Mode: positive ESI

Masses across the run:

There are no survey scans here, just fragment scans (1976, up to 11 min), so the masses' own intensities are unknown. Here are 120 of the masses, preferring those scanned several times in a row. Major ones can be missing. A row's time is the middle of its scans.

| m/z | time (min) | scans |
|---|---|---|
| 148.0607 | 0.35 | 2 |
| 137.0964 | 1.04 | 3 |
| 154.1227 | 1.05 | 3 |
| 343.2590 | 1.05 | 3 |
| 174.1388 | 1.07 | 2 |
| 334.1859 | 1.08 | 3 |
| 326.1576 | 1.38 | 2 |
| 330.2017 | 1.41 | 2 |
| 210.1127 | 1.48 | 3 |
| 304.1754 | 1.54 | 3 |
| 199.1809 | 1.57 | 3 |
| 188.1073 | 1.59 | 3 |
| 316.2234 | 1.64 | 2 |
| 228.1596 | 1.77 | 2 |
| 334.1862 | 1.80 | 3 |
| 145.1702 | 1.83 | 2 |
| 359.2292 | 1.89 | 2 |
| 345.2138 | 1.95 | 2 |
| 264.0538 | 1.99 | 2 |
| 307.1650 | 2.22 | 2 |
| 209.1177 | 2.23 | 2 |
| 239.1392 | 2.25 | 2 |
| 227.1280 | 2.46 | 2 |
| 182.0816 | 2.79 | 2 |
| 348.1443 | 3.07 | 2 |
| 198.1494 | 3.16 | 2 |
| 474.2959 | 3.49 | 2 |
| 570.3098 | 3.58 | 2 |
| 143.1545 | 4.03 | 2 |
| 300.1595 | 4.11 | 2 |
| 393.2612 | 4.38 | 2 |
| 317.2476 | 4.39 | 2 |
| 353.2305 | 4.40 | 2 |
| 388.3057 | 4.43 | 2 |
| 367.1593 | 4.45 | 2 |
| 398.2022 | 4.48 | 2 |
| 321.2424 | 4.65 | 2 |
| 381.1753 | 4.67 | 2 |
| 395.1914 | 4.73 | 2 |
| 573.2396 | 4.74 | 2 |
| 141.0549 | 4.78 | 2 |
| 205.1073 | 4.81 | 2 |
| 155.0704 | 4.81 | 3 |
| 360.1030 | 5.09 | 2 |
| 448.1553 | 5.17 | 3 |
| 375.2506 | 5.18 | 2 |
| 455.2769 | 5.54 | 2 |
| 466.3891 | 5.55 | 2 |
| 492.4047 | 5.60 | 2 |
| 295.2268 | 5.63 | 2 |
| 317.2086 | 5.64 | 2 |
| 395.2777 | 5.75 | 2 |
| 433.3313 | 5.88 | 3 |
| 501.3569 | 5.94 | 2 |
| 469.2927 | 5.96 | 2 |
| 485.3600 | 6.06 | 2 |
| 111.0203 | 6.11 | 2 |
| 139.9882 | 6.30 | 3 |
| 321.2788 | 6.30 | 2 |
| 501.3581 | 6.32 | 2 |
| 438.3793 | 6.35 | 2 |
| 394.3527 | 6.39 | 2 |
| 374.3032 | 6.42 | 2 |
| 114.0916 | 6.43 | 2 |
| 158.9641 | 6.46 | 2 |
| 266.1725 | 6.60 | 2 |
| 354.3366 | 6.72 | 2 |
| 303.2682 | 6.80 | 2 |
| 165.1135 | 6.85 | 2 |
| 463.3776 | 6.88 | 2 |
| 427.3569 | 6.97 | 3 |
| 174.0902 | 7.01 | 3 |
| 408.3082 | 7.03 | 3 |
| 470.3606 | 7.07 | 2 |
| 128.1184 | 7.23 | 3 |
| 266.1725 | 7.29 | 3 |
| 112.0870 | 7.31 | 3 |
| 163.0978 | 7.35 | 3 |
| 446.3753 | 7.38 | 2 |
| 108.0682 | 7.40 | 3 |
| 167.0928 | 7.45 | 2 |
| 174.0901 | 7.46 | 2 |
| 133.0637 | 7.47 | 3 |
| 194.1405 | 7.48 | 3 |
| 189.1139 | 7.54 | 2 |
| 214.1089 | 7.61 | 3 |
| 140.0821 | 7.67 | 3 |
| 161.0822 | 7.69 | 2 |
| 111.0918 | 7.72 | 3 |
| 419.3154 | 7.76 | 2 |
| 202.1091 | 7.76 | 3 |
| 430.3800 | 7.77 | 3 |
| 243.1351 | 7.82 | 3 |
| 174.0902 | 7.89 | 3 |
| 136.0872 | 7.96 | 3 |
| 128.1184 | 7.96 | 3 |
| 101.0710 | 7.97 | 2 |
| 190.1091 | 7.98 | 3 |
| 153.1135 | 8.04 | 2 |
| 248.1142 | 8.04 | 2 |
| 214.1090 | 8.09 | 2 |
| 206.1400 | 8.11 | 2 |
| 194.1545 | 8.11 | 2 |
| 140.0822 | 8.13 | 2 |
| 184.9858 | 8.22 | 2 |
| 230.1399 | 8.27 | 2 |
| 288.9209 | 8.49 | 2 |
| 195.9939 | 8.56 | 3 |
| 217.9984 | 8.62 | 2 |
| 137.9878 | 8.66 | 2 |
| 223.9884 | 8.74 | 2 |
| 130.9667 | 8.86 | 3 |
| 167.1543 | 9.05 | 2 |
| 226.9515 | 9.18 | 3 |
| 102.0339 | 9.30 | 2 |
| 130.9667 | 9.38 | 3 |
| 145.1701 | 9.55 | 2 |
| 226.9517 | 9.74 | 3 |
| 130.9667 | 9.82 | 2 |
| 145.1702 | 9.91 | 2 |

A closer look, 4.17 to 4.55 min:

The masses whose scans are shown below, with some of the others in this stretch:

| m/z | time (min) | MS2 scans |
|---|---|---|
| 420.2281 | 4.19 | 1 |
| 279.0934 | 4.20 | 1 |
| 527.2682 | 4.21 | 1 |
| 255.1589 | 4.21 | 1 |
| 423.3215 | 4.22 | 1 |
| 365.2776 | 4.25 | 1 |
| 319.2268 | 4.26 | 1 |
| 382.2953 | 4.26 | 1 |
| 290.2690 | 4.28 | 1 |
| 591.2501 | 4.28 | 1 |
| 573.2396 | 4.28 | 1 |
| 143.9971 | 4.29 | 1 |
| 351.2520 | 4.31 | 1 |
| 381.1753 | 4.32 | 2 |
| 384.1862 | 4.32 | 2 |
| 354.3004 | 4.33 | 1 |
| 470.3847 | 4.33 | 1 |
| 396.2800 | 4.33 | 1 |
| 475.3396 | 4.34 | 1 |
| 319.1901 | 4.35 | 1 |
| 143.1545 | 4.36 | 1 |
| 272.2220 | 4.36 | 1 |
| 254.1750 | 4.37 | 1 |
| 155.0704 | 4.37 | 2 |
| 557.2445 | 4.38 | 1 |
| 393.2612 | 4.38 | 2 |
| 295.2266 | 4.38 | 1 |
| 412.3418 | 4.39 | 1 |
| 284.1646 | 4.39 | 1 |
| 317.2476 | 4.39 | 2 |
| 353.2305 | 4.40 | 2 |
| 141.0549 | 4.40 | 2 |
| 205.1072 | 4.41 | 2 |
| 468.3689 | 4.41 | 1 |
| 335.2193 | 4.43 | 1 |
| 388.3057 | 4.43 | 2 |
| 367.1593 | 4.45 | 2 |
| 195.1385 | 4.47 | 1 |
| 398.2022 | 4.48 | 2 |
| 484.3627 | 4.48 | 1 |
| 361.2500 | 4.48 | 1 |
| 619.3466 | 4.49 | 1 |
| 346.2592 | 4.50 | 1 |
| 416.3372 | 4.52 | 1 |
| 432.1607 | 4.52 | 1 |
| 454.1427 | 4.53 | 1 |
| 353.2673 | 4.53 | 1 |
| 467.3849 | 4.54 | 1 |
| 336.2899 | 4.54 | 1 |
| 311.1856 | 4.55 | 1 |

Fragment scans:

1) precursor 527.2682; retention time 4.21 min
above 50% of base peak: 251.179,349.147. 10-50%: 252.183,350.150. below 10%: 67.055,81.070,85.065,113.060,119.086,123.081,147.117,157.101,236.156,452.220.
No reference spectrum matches. No formula scored well. Fragments with one fitting formula: 157.101 C12H13+, 147.117 C11H15+, 123.081 C8H11O+, 119.086 C9H11+, 113.060 C6H9O2+, 85.065 C5H9O+.

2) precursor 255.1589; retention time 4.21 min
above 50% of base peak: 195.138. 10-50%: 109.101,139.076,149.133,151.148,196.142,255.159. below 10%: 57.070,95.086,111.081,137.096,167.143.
Composition C14H23O4+; not identified further.
Assigned peaks:
- 255.159 precursor
- 195.138 C12H19O2+ loss of C2H4O2
- 167.143 C11H19O+ loss of C3H4O3
- 151.148 C11H19+
- 149.133 C11H17+
- 139.076 C8H11O2+
- 137.096 C9H13O+
- 111.081 C7H11O+
- 109.101 C8H13+
- 95.086 C7H11+
- 57.070 C4H9+

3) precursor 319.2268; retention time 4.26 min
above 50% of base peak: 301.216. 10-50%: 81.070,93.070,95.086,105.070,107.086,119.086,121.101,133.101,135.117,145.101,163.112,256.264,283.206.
Composition C20H31O3+; not identified further.
Assigned peaks:
- 301.216 C20H29O2+ loss of H2O
- 283.206 C20H27O+ loss of 2 H2O
- 163.112 C11H15O+
- 145.101 C11H13+
- 135.117 C10H15+
- 133.101 C10H13+
- 121.101 C9H13+
- 119.086 C9H11+
- 107.086 C8H11+
- 105.070 C8H9+
- 95.086 C7H11+
- 93.070 C7H9+
- 81.070 C6H9+

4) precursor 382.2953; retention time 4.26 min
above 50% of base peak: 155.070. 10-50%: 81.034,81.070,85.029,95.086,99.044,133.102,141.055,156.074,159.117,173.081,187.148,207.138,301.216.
Best ion formula, uncertain: C22H40NO4+.
Assigned peaks:
- 301.216 C20H29O2+
- 207.138 C13H19O2+
- 187.148 C14H19+
- 173.081 C8H13O4+
- 159.117 C12H15+
- 155.070 C8H11O3+
- 141.055 C7H9O3+
- 133.102 C10H13+
- 99.044 C5H7O2+
- 95.086 C7H11+
- 85.029 C4H5O2+
- 81.070 C6H9+
- 81.034 C5H5O+
Structure candidates for C22H36O4 [M+NH4]+, most likely first:
- Ciprostene (calcium salt), CCCCCC(O)C=CC1C(O)CC2(C)CC(=CCCCC(=O)O)CC12, p=0.07
- CC(=O)OCC1(C)C(O)CCC2(C)C1CC(O)C13CC(C)C(CCC21)C3, p=0.04
- something else, p=0.89

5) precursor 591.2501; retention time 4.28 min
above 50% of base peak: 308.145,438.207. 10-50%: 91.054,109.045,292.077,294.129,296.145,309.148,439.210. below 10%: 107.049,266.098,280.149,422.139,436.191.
C33H36FN2O7+; most likely C33H35FN2O7 as [M+H]+. No structure assigned.
Assigned peaks:
- 422.139 C24H21FNO5+
- 280.149 C19H19FN+
- 109.045 C7H6F+
- 107.049 C7H7O+
- 91.054 C7H7+

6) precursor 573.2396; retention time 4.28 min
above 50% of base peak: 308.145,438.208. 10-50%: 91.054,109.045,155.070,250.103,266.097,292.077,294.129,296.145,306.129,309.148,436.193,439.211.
Comes out with scan 5, and together they fit one molecule, C33H35FN2O7, as [M+H]+ there and [M+H-H2O]+ here. The ion is then C33H34FN2O6+.
Assigned peaks:
- 306.129 C20H17FNO+
- 296.145 C19H19FNO+
- 250.103 C17H13FN+
- 155.070 C8H11O3+
- 109.045 C7H6F+
- 91.054 C7H7+

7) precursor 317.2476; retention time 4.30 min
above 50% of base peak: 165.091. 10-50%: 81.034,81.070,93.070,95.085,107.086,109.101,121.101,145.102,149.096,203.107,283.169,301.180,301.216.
Composition C21H33O2+; not identified further.
Assigned peaks:
- 301.216 C20H29O2+ loss of CH4
- 203.107 C13H15O2+
- 165.091 C10H13O2+
- 149.096 C10H13O+
- 145.102 C11H13+
- 121.101 C9H13+
- 109.101 C8H13+
- 107.086 C8H11+
- 95.085 C7H11+
- 93.070 C7H9+
- 81.070 C6H9+
- 81.034 C5H5O+

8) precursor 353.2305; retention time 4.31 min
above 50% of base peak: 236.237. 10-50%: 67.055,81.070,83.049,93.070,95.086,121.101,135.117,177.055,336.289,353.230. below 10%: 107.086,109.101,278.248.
C18H34NaO5+; most likely C18H34O5 as [M+Na]+. No structure assigned.

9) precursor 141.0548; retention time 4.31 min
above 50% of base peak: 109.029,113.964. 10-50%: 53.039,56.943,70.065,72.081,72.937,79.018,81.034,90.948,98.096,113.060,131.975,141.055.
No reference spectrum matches. No formula scored well. Mass differences fit CO to 113.060, CH4O to 109.029, C2H4O2 to 81.034. Fragments with one fitting formula: 113.060 C6H9O2+, 109.029 C6H5O2+, 81.034 C5H5O+, 79.018 C5H3O+, 53.039 C4H5+.

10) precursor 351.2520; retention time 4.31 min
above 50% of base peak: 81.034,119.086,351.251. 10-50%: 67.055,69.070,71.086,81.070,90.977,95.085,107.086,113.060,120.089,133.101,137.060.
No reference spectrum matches. No formula scored well. Fragments with one fitting formula: 137.060 C8H9O2+, 133.101 C10H13+, 119.086 C9H11+, 113.060 C6H9O2+, 107.086 C8H11+, 95.085 C7H11+, 81.070 C6H9+, 81.034 C5H5O+, 71.086 C5H11+, 69.070 C5H9+, 67.055 C5H7+.

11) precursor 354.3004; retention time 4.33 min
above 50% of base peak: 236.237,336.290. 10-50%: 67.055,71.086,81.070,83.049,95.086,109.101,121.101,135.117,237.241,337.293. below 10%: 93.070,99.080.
C21H40NO3+; most likely C21H39NO3 as [M+H]+. No structure assigned.
Assigned peaks:
- 336.290 C21H38NO2+ loss of H2O
- 236.237 C16H30N+
- 135.117 C10H15+
- 121.101 C9H13+
- 109.101 C8H13+
- 99.080 C6H11O+
- 95.086 C7H11+
- 93.070 C7H9+
- 83.049 C5H7O+
- 81.070 C6H9+
- 71.086 C5H11+
- 67.055 C5H7+

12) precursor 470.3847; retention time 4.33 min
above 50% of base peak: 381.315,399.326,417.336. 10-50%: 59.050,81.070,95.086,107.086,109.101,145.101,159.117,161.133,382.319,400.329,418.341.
C27H52NO5+; most likely C27H48O5 as [M+NH4]+. No structure assigned. Likely class: Steroids and steroid derivatives.
Assigned peaks:
- 417.336 C27H45O3+ loss of 2 H2O + NH3
- 399.326 C27H43O2+
- 381.315 C27H41O+
- 161.133 C12H17+
- 159.117 C12H15+
- 145.101 C11H13+
- 109.101 C8H13+
- 107.086 C8H11+
- 95.086 C7H11+
- 81.070 C6H9+
- 59.050 C3H7O+
Structure candidates for C27H48O5 [M+NH4]+, most likely first:
- 5beta-Bufol, CC(CCCC(C)(O)CO)C1CCC2C3C(O)CC4CC(O)CCC4(C)C3CC(O)C12C, p=0.14
- 5b-Cholestane-3a,7a,12a,24,25-pentol, CC(CCC(O)C(C)(C)O)C1CCC2C3C(O)CC4CC(O)CCC4(C)C3CC(O)C12C, p=0.08
- 5b-Cholestane-3a,7a,12a,23R,25-pentol, CC(CC(O)CC(C)(C)O)C1CCC2C3C(O)CC4CC(O)CCC4(C)C3CC(O)C12C, p=0.05
- 5beta-cholestane-3alpha,7alpha,12alpha,24,26-pentol, CC(CO)C(O)CCC(C)C1CCC2C3C(O)CC4CC(O)CCC4(C)C3CC(O)C12C, p=0.04
- something else, p=0.69

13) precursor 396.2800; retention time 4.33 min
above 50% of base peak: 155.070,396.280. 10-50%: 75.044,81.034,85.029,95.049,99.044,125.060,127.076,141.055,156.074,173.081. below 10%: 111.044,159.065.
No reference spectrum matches. No formula scored well. Fragments with one fitting formula: 173.081 C8H13O4+, 159.065 C7H11O4+, 155.070 C8H11O3+, 141.055 C7H9O3+, 127.076 C7H11O2+, 125.060 C7H9O2+, 111.044 C6H7O2+, 99.044 C5H7O2+, 95.049 C6H7O+, 85.029 C4H5O2+, 81.034 C5H5O+, 75.044 C3H7O2+.

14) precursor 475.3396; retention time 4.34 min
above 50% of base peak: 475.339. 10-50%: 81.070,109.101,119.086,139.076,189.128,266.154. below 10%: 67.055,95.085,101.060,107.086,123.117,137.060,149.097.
Elutes with scan 12, and the two masses fit one molecule, C27H48O5, as [M+NH4]+ there and [M+Na]+ here. So this ion is probably C27H48NaO5+.
Assigned peaks:
- 475.339 precursor
- 189.128 C13H17O+
- 149.097 C10H13O+
- 139.076 C8H11O2+
- 137.060 C8H9O2+
- 123.117 C9H15+
- 119.086 C9H11+
- 109.101 C8H13+
- 107.086 C8H11+
- 101.060 C5H9O2+
- 95.085 C7H11+
- 81.070 C6H9+
- 67.055 C5H7+

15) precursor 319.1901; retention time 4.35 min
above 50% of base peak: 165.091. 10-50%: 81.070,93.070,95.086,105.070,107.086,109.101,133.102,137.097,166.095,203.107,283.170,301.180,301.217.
Composition C19H27O4+; not identified further.
Assigned peaks:
- 301.180 C19H25O3+ loss of H2O
- 283.170 C19H23O2+ loss of 2 H2O
- 203.107 C13H15O2+
- 165.091 C10H13O2+
- 137.097 C9H13O+
- 133.102 C10H13+
- 109.101 C8H13+
- 107.086 C8H11+
- 105.070 C8H9+
- 95.086 C7H11+
- 93.070 C7H9+
- 81.070 C6H9+

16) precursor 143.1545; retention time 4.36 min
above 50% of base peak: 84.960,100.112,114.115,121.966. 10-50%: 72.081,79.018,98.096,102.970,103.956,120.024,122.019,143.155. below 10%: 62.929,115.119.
C8H19N2+; most likely C8H18N2 as [M+H]+. No structure assigned.

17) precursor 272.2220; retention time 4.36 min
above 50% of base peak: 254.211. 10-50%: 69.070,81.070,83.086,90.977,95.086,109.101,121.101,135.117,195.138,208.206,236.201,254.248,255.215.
C15H30NO3+; most likely C15H29NO3 as [M+H]+. No structure assigned.
Assigned peaks:
- 254.211 C15H28NO2+ loss of H2O
- 236.201 C15H26NO+ loss of 2 H2O
- 208.206 C14H26N+ loss of CH2O2 + H2O
- 195.138 C12H19O2+
- 135.117 C10H15+
- 121.101 C9H13+
- 109.101 C8H13+
- 95.086 C7H11+
- 83.086 C6H11+
- 81.070 C6H9+
- 69.070 C5H9+

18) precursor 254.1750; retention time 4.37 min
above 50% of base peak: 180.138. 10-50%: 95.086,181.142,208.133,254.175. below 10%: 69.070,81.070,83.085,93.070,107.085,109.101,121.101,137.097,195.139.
Composition C14H24NO3+; not identified further.
Assigned peaks:
- 254.175 precursor
- 208.133 C12H18NO2+ loss of C2H6O
- 195.139 C12H19O2+ loss of C2H5NO
- 180.138 C11H18NO+ loss of C3H6O2
- 137.097 C9H13O+
- 121.101 C9H13+
- 109.101 C8H13+
- 107.085 C8H11+
- 95.086 C7H11+
- 93.070 C7H9+
- 83.085 C6H11+
- 81.070 C6H9+
- 69.070 C5H9+

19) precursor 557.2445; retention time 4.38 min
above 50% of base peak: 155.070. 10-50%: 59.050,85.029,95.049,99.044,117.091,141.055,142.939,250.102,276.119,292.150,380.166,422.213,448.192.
C33H34FN2O5+; most likely C33H33FN2O5 as [M+H]+. No structure assigned. Likely class: Pyrroles.
Assigned peaks:
- 292.150 C20H19FN+
- 276.119 C19H15FN+
- 250.102 C17H13FN+
- 155.070 C8H11O3+
- 117.091 C6H13O2+
- 99.044 C5H7O2+
- 95.049 C6H7O+
- 85.029 C4H5O2+
- 59.050 C3H7O+
Structure candidates, most likely first:
- O-Hydroxyatorvastatin lactone, CC(C)c1c(C(=O)Nc2ccccc2O)c(-c2ccccc2)c(-c2ccc(F)cc2)n1CCC1CC(O)CC(=O)O1 as [M+H]+, p=0.24
- P-Hydroxyatorvastatin lactone, CC(C)c1c(C(=O)Nc2ccc(O)cc2)c(-c2ccccc2)c(-c2ccc(F)cc2)n1CCC1CC(O)CC(=O)O1 as [M+H]+, p=0.24
- para-Hydroxyatorvastatin, CC(C)c1c(C(=O)Nc2ccc(O)cc2)c(-c2ccccc2)c(-c2ccc(F)cc2)n1CCC(O)CC(O)CC(=O)O as [M+H-H2O]+, p=0.04
- CC(C)c1c(C(=O)Nc2ccc(O)cc2)c(-c2ccccc2)c(-c2ccc(F)cc2)n1CCC(O)C=CCC(=O)O as [M+H]+ (in silico), p=0.03
- something else, p=0.45

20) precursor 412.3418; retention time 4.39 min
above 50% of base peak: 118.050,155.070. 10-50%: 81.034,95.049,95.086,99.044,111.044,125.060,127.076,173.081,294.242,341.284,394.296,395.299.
Best ion formula, uncertain: C24H46NO4+.
Assigned peaks:
- 341.284 C24H37O+
- 294.242 C18H32NO2+
- 173.081 C8H13O4+
- 155.070 C8H11O3+
- 127.076 C7H11O2+
- 125.060 C7H9O2+
- 118.050 C4H8NO3+
- 111.044 C6H7O2+
- 99.044 C5H7O2+
- 95.086 C7H11+
- 95.049 C6H7O+
- 81.034 C5H5O+

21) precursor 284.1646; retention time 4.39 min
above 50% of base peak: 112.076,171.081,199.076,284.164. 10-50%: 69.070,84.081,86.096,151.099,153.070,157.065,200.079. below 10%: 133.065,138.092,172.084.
C18H22NO2+; most likely C18H21NO2 as [M+H]+. No structure assigned.
Assigned peaks:
- 284.164 precursor
- 199.076 C13H11O2+ loss of C5H11N
- 171.081 C12H11O+
- 157.065 C11H9O+
- 153.070 C12H9+
- 151.099 C9H13NO+•
- 138.092 C8H12NO+
- 133.065 C9H9O+
- 112.076 C6H10NO+
- 86.096 C5H12N+
- 84.081 C5H10N+
- 69.070 C5H9+
Structure candidates for C18H21NO2 [M+H]+, most likely first:
- O=C(C=CC=CC=Cc1ccc(O)cc1)N1CCCCC1 (in silico), p=0.14
- something else, p=0.86

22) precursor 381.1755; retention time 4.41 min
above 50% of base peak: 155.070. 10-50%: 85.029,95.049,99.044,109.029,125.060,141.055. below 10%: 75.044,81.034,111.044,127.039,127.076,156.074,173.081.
Composition C16H29O10+; not identified further.
Assigned peaks:
- 173.081 C8H13O4+
- 155.070 C8H11O3+
- 141.055 C7H9O3+
- 127.076 C7H11O2+
- 127.039 C6H7O3+
- 125.060 C7H9O2+
- 111.044 C6H7O2+
- 109.029 C6H5O2+
- 99.044 C5H7O2+
- 95.049 C6H7O+
- 85.029 C4H5O2+
- 81.034 C5H5O+
- 75.044 C3H7O2+

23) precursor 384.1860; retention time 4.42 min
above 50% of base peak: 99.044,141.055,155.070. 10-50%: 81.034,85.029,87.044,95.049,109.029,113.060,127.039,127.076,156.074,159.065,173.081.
C15H30NO10+; most likely C15H26O10 as [M+NH4]+. No structure assigned.
Assigned peaks:
- 173.081 C8H13O4+
- 159.065 C7H11O4+
- 155.070 C8H11O3+
- 141.055 C7H9O3+
- 127.076 C7H11O2+
- 127.039 C6H7O3+
- 113.060 C6H9O2+
- 109.029 C6H5O2+
- 99.044 C5H7O2+
- 95.049 C6H7O+
- 87.044 C4H7O2+
- 85.029 C4H5O2+
- 81.034 C5H5O+

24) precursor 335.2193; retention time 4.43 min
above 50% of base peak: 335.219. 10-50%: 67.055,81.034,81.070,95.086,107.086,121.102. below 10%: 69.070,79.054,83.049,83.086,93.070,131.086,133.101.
Best ion formula, uncertain: C18H32NaO4+.
Assigned peaks:
- 335.219 precursor
- 133.101 C10H13+
- 131.086 C10H11+
- 121.102 C9H13+
- 107.086 C8H11+
- 95.086 C7H11+
- 93.070 C7H9+
- 83.086 C6H11+
- 83.049 C5H7O+
- 81.070 C6H9+
- 81.034 C5H5O+
- 79.054 C6H7+
- 69.070 C5H9+
- 67.055 C5H7+

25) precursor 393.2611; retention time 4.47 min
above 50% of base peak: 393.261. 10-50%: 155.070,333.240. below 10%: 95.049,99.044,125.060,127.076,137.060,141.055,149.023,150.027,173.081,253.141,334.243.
C21H38NaO5+; most likely C21H38O5 as [M+Na]+. No structure assigned. A better scan would help confirm this.
Assigned peaks:
- 393.261 precursor
- 333.240 C19H34NaO3+ loss of C2H4O2
- 253.141 C12H22NaO4+
- 173.081 C8H13O4+
- 155.070 C8H11O3+
- 141.055 C7H9O3+
- 137.060 C8H9O2+
- 127.076 C7H11O2+
- 125.060 C7H9O2+
- 99.044 C5H7O2+
- 95.049 C6H7O+
Structure candidates for C21H38O5 [M+Na]+, most likely first:
- 1,4r-diacetoxy-2r-hydroxy-n-heptadeca-16-ene, C=CCCCCCCCCCCCC(CC(O)COC(C)=O)OC(C)=O, p=0.05
- [(2R,4R)-2-acetyloxy-1-hydroxyheptadec-16-en-4-yl] acetate, C=CCCCCCCCCCCCC(CC(CO)OC(C)=O)OC(C)=O, p=0.03
- something else, p=0.92

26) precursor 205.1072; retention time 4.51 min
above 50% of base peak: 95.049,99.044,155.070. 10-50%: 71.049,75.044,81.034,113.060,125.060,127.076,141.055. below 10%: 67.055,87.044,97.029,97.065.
Composition C9H17O5+; not identified further.
Assigned peaks:
- 155.070 C8H11O3+
- 141.055 C7H9O3+
- 127.076 C7H11O2+ loss of C2H6O3
- 125.060 C7H9O2+
- 113.060 C6H9O2+ loss of C3H8O3
- 99.044 C5H7O2+
- 97.065 C6H9O+
- 97.029 C5H5O2+
- 95.049 C6H7O+
- 87.044 C4H7O2+
- 81.034 C5H5O+
- 75.044 C3H7O2+
- 71.049 C4H7O+
- 67.055 C5H7+

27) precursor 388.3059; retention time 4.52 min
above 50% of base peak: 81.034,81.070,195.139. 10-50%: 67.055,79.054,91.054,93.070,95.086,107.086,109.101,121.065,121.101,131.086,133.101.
Appears at about the same time as scan 25, and the two masses fit one molecule, C21H38O5, as [M+Na]+ there and [M+NH4]+ here. So this ion is probably C21H42NO5+.
Assigned peaks:
- 195.139 C12H19O2+
- 133.101 C10H13+
- 131.086 C10H11+
- 121.101 C9H13+
- 121.065 C8H9O+
- 109.101 C8H13+
- 107.086 C8H11+
- 95.086 C7H11+
- 93.070 C7H9+
- 91.054 C7H7+
- 81.070 C6H9+
- 81.034 C5H5O+
- 79.054 C6H7+
- 67.055 C5H7+

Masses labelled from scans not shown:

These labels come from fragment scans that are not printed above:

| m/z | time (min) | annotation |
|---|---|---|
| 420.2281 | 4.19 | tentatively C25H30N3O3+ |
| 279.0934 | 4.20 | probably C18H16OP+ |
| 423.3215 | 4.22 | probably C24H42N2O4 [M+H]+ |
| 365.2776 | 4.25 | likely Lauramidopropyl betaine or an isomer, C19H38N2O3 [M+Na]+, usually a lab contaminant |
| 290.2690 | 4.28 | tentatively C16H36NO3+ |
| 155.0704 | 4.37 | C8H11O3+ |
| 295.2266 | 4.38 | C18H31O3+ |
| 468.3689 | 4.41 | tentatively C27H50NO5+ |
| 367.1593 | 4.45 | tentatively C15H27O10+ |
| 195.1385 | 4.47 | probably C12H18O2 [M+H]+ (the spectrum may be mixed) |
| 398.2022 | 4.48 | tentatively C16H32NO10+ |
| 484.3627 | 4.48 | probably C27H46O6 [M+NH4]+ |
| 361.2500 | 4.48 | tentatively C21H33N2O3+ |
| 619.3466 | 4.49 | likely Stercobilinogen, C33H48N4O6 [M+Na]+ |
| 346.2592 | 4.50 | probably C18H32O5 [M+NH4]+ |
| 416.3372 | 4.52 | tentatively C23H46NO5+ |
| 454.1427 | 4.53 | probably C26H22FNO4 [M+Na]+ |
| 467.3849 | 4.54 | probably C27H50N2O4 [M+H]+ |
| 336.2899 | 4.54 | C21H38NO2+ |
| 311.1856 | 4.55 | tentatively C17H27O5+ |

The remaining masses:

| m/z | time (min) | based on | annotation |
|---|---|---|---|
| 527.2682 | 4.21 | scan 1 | unknown |
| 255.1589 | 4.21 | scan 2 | C14H23O4+ |
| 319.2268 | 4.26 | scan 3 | C20H31O3+ |
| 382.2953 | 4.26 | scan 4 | tentatively C22H40NO4+ |
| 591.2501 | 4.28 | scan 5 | probably C33H35FN2O7 [M+H]+ |
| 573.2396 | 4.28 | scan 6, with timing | probably [M+H-H2O]+ of the molecule that gives 591.2501 (C33H35FN2O7) |
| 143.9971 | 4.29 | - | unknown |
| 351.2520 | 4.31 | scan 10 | unknown |
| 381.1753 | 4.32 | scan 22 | C16H29O10+ |
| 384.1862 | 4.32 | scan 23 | probably C15H26O10 [M+NH4]+ |
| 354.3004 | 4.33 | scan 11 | probably C21H39NO3 [M+H]+ |
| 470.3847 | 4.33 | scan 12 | probably C27H48O5 [M+NH4]+ |
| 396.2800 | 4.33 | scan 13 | unknown |
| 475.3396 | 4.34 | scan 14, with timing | probably [M+Na]+ of the molecule that gives 470.3847 (C27H48O5) |
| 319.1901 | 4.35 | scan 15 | C19H27O4+ |
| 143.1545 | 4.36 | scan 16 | probably C8H18N2 [M+H]+ |
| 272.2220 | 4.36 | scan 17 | probably C15H29NO3 [M+H]+ |
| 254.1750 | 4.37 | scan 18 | C14H24NO3+ |
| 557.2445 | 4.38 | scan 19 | probably C33H33FN2O5 [M+H]+ |
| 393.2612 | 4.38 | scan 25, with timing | probably [M+Na]+ of the molecule that gives 388.3057 (C21H38O5) |
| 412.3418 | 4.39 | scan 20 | tentatively C24H46NO4+ |
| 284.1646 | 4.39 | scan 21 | probably C18H21NO2 [M+H]+ |
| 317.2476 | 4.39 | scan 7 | C21H33O2+ |
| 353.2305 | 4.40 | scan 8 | probably C18H34O5 [M+Na]+ |
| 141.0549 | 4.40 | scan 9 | unknown |
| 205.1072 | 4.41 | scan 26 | C9H17O5+ |
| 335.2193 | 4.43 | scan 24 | tentatively C18H32NaO4+ |
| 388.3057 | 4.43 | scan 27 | probably C21H38O5 [M+NH4]+ |
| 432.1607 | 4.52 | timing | probably [M+H]+ of the molecule that gives 454.1427 (C26H22FNO4) |
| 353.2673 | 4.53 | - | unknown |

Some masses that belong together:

- At 4.28 min, 2 masses probably come from one molecule, C33H35FN2O7: 591.2501 [M+H]+ and 573.2396 [M+H-H2O]+.
- At 4.33 min, 2 masses probably come from one molecule, C27H48O5: 470.3847 [M+NH4]+ and 475.3396 [M+Na]+.
- At 4.43 min, 2 masses probably come from one molecule, C21H38O5: 388.3057 [M+NH4]+ and 393.2612 [M+Na]+.
- At 4.53 min, 2 masses probably come from one molecule, C26H22FNO4: 454.1427 [M+Na]+ and 432.1607 [M+H]+.